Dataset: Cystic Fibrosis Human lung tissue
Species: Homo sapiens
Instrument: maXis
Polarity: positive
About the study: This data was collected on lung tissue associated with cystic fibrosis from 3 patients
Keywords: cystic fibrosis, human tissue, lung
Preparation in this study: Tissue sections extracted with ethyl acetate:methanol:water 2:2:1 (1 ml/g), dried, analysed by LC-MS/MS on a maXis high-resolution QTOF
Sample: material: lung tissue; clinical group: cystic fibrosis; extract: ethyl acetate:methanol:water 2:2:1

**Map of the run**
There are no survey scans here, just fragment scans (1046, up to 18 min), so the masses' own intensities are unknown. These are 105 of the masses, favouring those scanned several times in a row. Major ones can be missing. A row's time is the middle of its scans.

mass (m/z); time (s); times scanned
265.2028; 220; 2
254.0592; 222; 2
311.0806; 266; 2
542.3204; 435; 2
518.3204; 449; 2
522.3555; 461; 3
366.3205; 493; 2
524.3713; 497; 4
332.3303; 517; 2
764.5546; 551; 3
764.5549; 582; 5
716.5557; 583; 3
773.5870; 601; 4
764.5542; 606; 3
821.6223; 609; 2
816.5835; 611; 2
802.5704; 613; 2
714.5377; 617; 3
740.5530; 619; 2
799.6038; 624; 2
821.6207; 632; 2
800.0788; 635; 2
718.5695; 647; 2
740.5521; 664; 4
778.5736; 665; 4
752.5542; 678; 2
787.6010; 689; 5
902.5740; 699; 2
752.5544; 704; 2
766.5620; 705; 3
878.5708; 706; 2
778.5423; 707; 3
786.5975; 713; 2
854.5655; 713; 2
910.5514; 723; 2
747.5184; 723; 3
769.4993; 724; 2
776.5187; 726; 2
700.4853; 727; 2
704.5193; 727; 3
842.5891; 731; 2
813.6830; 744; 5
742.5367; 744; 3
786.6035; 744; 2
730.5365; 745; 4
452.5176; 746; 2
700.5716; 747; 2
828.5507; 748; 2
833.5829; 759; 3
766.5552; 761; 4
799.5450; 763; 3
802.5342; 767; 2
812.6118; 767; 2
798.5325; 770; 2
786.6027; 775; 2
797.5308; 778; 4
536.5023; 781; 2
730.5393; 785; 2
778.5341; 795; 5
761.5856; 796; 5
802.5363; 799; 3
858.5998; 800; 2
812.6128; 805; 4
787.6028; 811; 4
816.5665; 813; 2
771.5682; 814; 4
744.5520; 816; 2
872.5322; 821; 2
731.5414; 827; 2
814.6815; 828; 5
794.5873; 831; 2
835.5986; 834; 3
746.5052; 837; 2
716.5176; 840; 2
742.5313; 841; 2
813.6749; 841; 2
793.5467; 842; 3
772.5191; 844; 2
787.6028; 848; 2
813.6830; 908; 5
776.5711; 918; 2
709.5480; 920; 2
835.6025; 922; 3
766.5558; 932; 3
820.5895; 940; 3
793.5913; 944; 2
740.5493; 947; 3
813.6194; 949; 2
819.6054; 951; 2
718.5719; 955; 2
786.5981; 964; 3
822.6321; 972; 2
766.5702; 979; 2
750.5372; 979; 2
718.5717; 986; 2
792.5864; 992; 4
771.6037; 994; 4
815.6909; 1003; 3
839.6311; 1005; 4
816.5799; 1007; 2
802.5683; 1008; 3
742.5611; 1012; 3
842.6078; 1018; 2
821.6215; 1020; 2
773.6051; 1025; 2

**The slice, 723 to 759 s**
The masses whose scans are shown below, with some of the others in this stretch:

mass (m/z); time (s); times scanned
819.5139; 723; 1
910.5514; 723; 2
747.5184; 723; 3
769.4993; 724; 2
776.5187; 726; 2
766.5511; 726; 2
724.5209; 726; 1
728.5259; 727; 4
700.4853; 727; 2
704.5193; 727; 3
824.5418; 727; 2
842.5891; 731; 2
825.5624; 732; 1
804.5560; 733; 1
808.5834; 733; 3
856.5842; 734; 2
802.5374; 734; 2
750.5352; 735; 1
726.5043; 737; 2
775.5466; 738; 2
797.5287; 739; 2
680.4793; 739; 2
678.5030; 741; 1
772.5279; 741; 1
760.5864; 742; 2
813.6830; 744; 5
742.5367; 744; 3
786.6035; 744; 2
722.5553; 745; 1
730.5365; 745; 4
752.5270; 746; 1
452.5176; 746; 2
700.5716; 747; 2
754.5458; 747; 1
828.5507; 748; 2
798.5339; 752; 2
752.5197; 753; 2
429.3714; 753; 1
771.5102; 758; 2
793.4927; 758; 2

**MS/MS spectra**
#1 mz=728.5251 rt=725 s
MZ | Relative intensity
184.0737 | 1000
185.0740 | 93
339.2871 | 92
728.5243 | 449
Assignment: PC 32:3, C40H74NO8P, [M+H]+; phosphatidylcholine by its class-specific fragments.
Annotated peaks:
- 339.2871 C21H39O3+

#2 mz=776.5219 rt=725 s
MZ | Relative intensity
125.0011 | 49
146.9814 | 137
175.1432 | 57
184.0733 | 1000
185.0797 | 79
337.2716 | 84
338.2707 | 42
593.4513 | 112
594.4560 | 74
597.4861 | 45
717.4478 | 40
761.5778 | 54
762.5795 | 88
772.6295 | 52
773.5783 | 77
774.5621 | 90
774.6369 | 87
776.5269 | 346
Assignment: Ion C44H75NO8P+, likely [M+H]+ of C44H74NO8P; structure open. A better scan would help confirm this. Estimated probability 0.75.
Annotated peaks:
- 776.5269 precursor
- 717.4478 C41H66O8P+ loss of C3H9N
- 338.2707 C20H36NO3+
- 337.2716 C21H37O3+

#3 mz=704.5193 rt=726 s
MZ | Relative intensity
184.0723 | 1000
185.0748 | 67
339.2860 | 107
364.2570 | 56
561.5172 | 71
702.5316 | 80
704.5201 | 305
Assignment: phosphatidylcholine; PC 30:1; C38H74NO8P; [M+H]+. Only the total of carbons and double bonds is known.
Annotated peaks:
- 704.5201 precursor
- 364.2570 C18H39NO4P+
- 339.2860 C21H39O3+

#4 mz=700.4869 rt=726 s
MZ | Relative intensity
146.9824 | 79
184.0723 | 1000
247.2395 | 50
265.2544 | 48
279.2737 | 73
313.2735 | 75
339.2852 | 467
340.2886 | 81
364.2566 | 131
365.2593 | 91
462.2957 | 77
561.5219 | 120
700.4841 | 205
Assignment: Ion C38H71NO8P+, likely [M+H]+ of C38H70NO8P; structure open. Estimated probability 0.95. Likely class: Glycerophospholipids.
Annotated peaks:
- 700.4841 precursor
- 561.5219 C37H69O3+
- 462.2957 C23H45NO6P+
- 313.2735 C19H37O3+
- 265.2544 C18H33O+
- 247.2395 C18H31+

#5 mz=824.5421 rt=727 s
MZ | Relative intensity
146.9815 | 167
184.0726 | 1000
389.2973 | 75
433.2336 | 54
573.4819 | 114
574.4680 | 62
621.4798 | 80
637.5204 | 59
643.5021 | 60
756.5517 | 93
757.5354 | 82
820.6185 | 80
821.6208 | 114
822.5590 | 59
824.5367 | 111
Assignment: Ion formula probably C45H79NO10P+. Estimated probability 0.52.
Annotated peaks:
- 824.5367 precursor
- 757.5354 C42H78O9P+ loss of C3HNO
- 574.4680 C32H64NO7+

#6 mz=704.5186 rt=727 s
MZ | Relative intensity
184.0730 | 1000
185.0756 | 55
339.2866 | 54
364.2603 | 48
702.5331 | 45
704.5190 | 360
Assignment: Lipid: PC 30:1 (C38H74NO8P, [M+H]+).
Annotated peaks:
- 704.5190 precursor
- 339.2866 C21H39O3+

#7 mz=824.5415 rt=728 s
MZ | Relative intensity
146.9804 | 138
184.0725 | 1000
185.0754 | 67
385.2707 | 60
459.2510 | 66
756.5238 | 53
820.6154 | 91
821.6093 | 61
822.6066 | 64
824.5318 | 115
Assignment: The ion is C45H79NO10P+. Estimated probability 1.00.
Annotated peaks:
- 459.2510 C23H40O7P+

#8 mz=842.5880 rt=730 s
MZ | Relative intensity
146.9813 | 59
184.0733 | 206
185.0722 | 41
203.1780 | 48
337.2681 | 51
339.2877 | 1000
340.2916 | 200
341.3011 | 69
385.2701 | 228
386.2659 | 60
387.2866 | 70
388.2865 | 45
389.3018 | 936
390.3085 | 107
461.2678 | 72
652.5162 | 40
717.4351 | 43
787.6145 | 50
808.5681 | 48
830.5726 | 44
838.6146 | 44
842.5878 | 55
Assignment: The ion is C46H85NO10P+. Estimated probability 0.94. Likely class: Glycerophospholipids.
Annotated peaks:
- 842.5878 precursor
- 652.5162 C38H70NO7+
- 389.3018 C25H41O3+
- 388.2865 C24H38NO3+
- 387.2866 C25H39O3+
- 339.2877 C21H39O3+
- 203.1780 C15H23+

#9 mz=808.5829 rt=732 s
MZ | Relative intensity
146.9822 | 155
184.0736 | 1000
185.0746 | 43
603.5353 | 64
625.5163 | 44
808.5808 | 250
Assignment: The ion is C44H84NNaO8P+. Estimated probability 0.95. Likely class: Glycerophospholipids. This ion alone may not settle the call.

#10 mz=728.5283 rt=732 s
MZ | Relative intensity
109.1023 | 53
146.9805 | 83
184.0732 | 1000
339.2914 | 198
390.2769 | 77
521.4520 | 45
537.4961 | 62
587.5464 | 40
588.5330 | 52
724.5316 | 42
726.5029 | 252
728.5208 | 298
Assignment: Ion C40H75NO8P+, likely [M+H]+ of C40H74NO8P; structure open. Estimated probability 0.77. Likely class: Glycerophospholipids. A better scan would help confirm this.
Annotated peaks:
- 728.5208 precursor
- 588.5330 C38H70NO3+
- 521.4520 C33H61O4+
- 109.1023 C8H13+

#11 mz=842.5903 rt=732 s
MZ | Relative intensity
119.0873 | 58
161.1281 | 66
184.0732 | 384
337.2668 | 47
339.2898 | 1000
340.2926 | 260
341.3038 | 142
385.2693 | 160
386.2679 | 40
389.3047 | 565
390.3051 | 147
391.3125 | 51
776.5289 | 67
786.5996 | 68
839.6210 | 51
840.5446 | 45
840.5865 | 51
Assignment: The ion is C46H85NO10P+. Estimated probability 0.94. Likely class: Glycerophospholipids.
Annotated peaks:
- 786.5996 C44H85NO8P+ loss of C2O2
- 389.3047 C25H41O3+
- 385.2693 C18H42O6P+
- 341.3038 C21H41O3+
- 339.2898 C21H39O3+

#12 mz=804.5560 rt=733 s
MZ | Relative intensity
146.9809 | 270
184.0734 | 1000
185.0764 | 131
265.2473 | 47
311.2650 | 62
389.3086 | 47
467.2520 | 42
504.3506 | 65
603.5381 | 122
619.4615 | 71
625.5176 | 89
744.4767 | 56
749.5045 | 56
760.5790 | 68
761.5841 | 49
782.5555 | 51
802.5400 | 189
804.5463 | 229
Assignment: Ion C46H79NO8P+, likely [M+H]+ of C46H78NO8P; structure open. A better scan would help confirm this. Estimated probability 0.78.
Annotated peaks:
- 749.5045 C43H74O8P+ loss of C3H5N
- 603.5381 C39H71O4+
- 467.2520 C25H40O6P+

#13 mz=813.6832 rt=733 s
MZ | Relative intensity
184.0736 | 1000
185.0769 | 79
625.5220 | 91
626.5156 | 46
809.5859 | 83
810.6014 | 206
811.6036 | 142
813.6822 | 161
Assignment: Ion C47H94N2O6P+, likely [M+H]+ of C47H93N2O6P; structure open. Estimated probability 0.92. Likely class: Sphingolipids.
Annotated peaks:
- 813.6822 precursor
- 625.5220 C33H74N2O6P+

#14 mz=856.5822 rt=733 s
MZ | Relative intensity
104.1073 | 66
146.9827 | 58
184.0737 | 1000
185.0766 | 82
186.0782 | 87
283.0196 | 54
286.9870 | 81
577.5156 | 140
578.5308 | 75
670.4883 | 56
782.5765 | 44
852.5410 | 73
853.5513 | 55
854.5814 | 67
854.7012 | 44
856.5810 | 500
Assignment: Ion C50H83NO8P+, likely [M+H]+ of C50H82NO8P; structure open. Estimated probability 0.89. Likely class: Glycerophospholipids. A better scan would help confirm this.
Annotated peaks:
- 856.5810 precursor
- 782.5765 C48H81NO5P+ loss of C2H2O3
- 577.5156 C37H69O4+
- 104.1073 C5H14NO+

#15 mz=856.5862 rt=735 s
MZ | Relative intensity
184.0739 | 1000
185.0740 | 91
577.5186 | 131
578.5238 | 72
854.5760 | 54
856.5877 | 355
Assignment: Level 3: PC 42:9 | C50H82NO8P | [M+H]+. Only the total of carbons and double bonds is known.
Annotated peaks:
- 856.5877 precursor
- 577.5186 C37H69O4+

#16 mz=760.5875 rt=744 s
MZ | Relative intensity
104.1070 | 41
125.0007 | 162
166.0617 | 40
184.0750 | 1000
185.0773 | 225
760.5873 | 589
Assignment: Ion C42H83NO8P+, likely [M+H]+ of C42H82NO8P; structure open. A better scan would help confirm this. Estimated probability 0.72.
Annotated peaks:
- 760.5873 precursor
- 166.0617 C5H13NO3P+
- 104.1070 C5H14NO+

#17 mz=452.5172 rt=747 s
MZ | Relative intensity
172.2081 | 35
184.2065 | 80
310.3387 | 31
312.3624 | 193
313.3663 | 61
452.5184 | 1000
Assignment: Tentatively tris-decyl(methyl)azanium, CCCCCCCCCC[N+](C)(CCCCCCCCCC)CCCCCCCCCC or a related isomer (C31H66N, [M]+). Estimated probability 0.58. Likely class: Organonitrogen compounds.
Annotated peaks:
- 452.5184 precursor
- 312.3624 C21H46N+
- 184.2065 C12H26N+

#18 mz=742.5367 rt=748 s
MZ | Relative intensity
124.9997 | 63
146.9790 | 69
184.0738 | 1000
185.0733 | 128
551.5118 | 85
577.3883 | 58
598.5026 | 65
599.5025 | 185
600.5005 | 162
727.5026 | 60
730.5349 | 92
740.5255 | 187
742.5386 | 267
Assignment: Ion formula probably C41H77NO8P+.
Annotated peaks:
- 742.5386 precursor
- 600.5005 C38H66NO4+
- 599.5025 C39H67O4+
- 577.3883 C30H58O8P+

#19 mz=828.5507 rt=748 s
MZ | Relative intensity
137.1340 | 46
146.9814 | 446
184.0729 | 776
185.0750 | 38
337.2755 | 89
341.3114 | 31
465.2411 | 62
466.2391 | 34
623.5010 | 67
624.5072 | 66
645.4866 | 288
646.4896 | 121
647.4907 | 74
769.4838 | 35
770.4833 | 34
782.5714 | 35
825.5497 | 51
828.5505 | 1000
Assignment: Ion formula probably C46H80NNaO8P+. Estimated probability 0.89. Likely class: Glycerophospholipids.

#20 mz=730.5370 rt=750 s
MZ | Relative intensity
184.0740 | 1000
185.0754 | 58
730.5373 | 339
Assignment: Lipid: PC 32:2 (C40H76NO8P, [M+H]+).

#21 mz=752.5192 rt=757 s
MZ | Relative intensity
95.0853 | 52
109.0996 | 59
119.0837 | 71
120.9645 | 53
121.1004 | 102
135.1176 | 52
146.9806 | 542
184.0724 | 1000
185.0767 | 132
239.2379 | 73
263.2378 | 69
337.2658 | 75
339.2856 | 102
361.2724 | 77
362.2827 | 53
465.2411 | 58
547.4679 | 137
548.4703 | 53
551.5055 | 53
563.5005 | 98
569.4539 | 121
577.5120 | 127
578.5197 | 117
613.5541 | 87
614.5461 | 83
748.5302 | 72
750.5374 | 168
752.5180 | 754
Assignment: Ion formula probably C40H76NNaO8P+. Estimated probability 0.73. Likely class: Glycerophospholipids.
Annotated peaks:
- 752.5180 precursor
- 614.5461 C38H73NNaO3+
- 613.5541 C39H74NaO3+
- 263.2378 C18H31O+
- 239.2379 C16H31O+
- 135.1176 C10H15+
- 121.1004 C9H13+
- 95.0853 C7H11+

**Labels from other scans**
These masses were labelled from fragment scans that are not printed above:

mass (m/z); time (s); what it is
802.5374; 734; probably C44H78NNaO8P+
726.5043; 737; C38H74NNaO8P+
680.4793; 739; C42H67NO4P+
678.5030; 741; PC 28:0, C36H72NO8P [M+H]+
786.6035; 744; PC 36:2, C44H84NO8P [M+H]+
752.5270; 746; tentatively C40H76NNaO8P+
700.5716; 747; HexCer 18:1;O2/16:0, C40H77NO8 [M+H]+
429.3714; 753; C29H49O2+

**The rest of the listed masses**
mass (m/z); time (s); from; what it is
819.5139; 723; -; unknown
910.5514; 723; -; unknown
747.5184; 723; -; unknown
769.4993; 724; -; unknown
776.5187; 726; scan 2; probably C44H74NO8P [M+H]+
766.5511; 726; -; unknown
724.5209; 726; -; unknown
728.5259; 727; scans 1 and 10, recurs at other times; PC 32:3, C40H74NO8P [M+H]+ (perhaps background, or a peak's tail)
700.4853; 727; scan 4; probably C38H70NO8P [M+H]+
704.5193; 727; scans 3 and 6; PC 30:1, C38H74NO8P [M+H]+
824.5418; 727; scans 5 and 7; tentatively C45H79NO10P+
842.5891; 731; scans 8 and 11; C46H85NO10P+
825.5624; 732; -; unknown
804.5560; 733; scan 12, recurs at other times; probably C46H78NO8P [M+H]+ (perhaps background, or a peak's tail)
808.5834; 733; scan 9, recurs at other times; probably C44H84NNaO8P+ (perhaps background, or a peak's tail)
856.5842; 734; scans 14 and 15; PC 42:9, C50H82NO8P [M+H]+
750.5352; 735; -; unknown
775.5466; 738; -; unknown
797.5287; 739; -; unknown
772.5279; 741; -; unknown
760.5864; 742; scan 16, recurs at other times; probably C42H82NO8P [M+H]+ (perhaps background, or a peak's tail)
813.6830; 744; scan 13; probably C47H93N2O6P [M+H]+
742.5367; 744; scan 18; tentatively C41H77NO8P+
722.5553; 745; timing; probably [M+Na]+ of the molecule that gives 700.5716 (HexCer 18:1;O2/16:0)
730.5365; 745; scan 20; PC 32:2, C40H76NO8P [M+H]+
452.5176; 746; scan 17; tentatively tris-decyl(methyl)azanium or an isomer, C31H66N [M]+, usually a lab contaminant
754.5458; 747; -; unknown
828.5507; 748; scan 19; tentatively C46H80NNaO8P+
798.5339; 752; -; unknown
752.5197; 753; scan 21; tentatively C40H76NNaO8P+
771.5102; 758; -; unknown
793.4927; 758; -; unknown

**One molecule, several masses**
- At 747 s, 2 masses probably come from one molecule, HexCer 18:1;O2/16:0 (C40H77NO8): 700.5716 [M+H]+ and 722.5553 [M+Na]+.